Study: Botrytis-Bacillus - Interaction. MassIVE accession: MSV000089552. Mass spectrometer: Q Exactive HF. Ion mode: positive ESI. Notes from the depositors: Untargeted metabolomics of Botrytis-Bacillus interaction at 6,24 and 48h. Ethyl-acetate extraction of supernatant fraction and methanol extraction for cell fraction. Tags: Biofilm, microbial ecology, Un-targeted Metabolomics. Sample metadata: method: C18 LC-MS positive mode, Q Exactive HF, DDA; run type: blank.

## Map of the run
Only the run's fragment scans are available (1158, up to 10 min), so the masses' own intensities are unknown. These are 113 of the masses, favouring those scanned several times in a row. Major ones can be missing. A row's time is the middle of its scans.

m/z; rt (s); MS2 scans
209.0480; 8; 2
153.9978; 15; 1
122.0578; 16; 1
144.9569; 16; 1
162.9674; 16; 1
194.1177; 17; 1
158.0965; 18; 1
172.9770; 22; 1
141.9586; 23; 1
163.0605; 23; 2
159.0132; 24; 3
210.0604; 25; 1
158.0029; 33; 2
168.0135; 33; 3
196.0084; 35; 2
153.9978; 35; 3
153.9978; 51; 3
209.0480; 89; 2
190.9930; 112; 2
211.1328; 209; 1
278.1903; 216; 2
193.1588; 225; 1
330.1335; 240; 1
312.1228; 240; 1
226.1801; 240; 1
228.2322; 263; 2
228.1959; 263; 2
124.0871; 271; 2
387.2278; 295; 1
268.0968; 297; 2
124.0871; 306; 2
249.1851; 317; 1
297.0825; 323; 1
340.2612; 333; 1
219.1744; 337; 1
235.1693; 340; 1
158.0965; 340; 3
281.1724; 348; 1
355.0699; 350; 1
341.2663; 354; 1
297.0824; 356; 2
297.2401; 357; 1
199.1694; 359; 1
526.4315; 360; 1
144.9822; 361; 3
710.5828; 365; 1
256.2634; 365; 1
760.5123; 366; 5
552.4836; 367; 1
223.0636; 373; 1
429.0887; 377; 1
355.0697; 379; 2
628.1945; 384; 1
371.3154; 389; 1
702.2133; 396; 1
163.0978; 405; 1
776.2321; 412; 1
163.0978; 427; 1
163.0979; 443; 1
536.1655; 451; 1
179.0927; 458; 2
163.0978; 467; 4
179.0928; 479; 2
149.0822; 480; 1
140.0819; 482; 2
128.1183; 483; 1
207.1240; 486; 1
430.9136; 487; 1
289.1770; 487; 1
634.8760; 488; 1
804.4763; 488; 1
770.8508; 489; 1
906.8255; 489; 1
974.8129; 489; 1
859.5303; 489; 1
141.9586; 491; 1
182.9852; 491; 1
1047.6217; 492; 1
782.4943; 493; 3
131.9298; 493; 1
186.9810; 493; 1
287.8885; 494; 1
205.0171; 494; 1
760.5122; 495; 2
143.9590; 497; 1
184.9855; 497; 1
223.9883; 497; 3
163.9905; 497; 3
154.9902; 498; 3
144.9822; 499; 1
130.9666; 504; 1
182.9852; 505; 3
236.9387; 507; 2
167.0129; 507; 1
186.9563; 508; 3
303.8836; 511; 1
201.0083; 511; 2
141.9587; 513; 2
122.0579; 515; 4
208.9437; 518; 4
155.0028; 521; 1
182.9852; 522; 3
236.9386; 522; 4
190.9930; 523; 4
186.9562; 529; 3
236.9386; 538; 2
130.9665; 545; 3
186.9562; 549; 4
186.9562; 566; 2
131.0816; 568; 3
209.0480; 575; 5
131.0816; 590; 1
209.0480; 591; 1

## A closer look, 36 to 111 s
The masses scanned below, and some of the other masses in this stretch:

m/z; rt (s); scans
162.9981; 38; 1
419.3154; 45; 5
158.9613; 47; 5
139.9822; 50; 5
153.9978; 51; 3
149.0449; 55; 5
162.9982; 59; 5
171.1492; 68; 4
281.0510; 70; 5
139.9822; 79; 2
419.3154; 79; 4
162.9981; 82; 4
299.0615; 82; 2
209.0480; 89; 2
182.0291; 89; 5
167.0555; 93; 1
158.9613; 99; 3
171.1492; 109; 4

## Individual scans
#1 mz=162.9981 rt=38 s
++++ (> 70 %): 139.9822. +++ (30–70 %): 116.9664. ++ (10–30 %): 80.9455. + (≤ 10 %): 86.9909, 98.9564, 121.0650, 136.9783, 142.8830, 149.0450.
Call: Likely inorganic or metal-containing ion. (p = 0.80)

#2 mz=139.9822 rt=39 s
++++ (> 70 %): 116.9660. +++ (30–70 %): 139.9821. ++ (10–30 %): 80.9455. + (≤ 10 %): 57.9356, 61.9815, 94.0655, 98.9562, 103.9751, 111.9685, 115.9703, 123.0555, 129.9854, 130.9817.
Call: Likely inorganic or metal-containing ion. (p = 0.80)

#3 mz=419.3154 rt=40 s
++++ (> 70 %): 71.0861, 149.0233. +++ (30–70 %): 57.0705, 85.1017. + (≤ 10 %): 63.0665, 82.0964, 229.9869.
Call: Likely formula C26H42O4 ([M+H]+, ion C26H43O4+). (p = 0.98). Likely class: Benzene and substituted derivatives.
Fragment ions:
  149.0233: C8H5O3+
  85.1017: C6H13+
  71.0861: C5H11+
  57.0705: C4H9+

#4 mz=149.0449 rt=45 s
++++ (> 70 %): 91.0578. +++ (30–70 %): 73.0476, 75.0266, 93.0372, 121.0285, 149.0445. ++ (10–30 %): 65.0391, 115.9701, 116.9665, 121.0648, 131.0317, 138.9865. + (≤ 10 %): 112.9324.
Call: Unknown.

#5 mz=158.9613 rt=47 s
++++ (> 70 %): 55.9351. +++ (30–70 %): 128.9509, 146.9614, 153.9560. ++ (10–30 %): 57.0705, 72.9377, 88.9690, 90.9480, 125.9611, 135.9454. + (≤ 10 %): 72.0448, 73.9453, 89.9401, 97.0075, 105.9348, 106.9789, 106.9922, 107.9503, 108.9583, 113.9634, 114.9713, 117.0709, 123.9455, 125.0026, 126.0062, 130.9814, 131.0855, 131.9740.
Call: Likely salt cluster ion. (p = 0.80)

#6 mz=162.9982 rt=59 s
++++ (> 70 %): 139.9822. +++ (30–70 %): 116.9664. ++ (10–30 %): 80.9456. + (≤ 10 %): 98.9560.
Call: Likely inorganic or metal-containing ion. (p = 0.80)

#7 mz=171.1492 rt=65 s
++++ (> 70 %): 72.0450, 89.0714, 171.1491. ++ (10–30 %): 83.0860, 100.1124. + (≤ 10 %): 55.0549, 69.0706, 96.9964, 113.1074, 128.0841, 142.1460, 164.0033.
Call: Likely formula C9H18N2O ([M+H]+, ion C9H19N2O+). (p = 0.89).
Fragment ions:
  171.1491: C9H19N2O+ precursor
  100.1124: C6H14N+ loss of C3H5NO
  89.0714: C3H9N2O+ loss of C6H10
  83.0860: C6H11+ loss of C3H8N2O
  72.0450: C3H6NO+ loss of C6H13N
  55.0549: C4H7+
Ranked candidates for C9H18N2O [M+H]+:
  3-Cyclohexyl-1,1-dimethylurea, CN(C)C(=O)NC1CCCCC1: 28%
  none of these: 72%

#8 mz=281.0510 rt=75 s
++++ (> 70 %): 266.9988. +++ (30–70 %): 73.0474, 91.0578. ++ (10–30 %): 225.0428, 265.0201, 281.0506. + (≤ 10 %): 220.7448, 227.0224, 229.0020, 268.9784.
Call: Likely siloxane background ion. (p = 0.95)

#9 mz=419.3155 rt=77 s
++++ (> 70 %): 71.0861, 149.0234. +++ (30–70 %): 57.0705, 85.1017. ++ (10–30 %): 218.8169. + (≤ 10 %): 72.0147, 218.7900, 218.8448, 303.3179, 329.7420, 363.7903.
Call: Likely formula C26H42O4 ([M+H]+, ion C26H43O4+). (p = 0.96).
Fragment ions:
  149.0234: C8H5O3+
  85.1017: C6H13+
  71.0861: C5H11+
  57.0705: C4H9+

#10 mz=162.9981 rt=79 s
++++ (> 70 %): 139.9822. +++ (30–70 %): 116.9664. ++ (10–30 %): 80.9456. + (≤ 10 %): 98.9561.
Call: Likely inorganic or metal-containing ion. (p = 0.80)

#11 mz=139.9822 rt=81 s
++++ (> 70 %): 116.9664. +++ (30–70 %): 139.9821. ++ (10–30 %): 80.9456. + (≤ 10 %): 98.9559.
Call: Likely inorganic or metal-containing ion. (p = 0.80)

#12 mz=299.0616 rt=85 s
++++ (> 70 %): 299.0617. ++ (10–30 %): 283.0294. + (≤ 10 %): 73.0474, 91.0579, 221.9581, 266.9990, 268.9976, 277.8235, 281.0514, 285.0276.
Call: Likely metal adduct ion. (p = 0.52)

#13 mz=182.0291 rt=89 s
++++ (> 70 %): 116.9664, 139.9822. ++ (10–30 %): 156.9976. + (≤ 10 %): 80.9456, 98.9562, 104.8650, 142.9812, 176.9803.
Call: Likely inorganic or metal-containing ion. (p = 0.80)

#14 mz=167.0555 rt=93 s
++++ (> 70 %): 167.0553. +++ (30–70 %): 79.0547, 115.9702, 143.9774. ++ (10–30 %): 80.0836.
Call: Likely inorganic or metal-containing ion. This scan alone may not settle the call. (p = 0.78)

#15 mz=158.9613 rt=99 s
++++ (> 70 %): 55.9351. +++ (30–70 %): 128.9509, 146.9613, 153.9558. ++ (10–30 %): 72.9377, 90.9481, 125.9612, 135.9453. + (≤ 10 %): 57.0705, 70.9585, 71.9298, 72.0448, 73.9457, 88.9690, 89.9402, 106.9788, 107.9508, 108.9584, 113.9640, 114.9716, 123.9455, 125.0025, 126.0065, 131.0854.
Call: Likely salt cluster ion. (p = 0.80)

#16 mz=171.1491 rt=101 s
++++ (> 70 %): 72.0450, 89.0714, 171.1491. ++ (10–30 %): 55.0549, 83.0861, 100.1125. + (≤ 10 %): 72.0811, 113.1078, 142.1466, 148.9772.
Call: Likely formula C9H18N2O ([M+H]+, ion C9H19N2O+). (p = 0.90).
Fragment ions:
  171.1491: C9H19N2O+ precursor
  100.1125: C6H14N+ loss of C3H5NO
  89.0714: C3H9N2O+ loss of C6H10
  83.0861: C6H11+ loss of C3H8N2O
  72.0450: C3H6NO+ loss of C6H13N
  55.0549: C4H7+
Ranked candidates for C9H18N2O [M+H]+:
  3-Cyclohexyl-1,1-dimethylurea, CN(C)C(=O)NC1CCCCC1: 28%
  none of these: 72%

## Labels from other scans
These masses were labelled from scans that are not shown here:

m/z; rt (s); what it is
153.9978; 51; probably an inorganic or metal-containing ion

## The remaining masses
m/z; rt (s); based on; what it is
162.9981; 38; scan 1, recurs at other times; probably an inorganic or metal-containing ion (perhaps background, or a peak's tail)
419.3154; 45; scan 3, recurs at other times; probably C26H42O4 [M+H]+ (perhaps background, or a peak's tail)
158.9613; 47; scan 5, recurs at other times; probably a salt cluster ion (perhaps background, or a peak's tail)
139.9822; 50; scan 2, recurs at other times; probably an inorganic or metal-containing ion (perhaps background, or a peak's tail)
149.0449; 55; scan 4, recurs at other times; unlabelled (perhaps background, or a peak's tail)
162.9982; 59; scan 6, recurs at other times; probably an inorganic or metal-containing ion (perhaps background, or a peak's tail)
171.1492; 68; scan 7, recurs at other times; probably C9H18N2O [M+H]+ (perhaps background, or a peak's tail)
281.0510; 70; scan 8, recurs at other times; probably a siloxane background ion (perhaps background, or a peak's tail)
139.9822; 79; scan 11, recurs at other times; probably an inorganic or metal-containing ion (perhaps background, or a peak's tail)
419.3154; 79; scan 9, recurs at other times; probably C26H42O4 [M+H]+ (perhaps background, or a peak's tail)
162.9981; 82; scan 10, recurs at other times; probably an inorganic or metal-containing ion (perhaps background, or a peak's tail)
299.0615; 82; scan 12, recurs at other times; probably a metal adduct ion (perhaps background, or a peak's tail)
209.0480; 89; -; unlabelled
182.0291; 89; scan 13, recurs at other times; probably an inorganic or metal-containing ion (perhaps background, or a peak's tail)
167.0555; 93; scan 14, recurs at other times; probably an inorganic or metal-containing ion (perhaps background, or a peak's tail)
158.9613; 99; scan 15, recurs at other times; probably a salt cluster ion (perhaps background, or a peak's tail)
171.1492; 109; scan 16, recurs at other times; probably C9H18N2O [M+H]+ (perhaps background, or a peak's tail)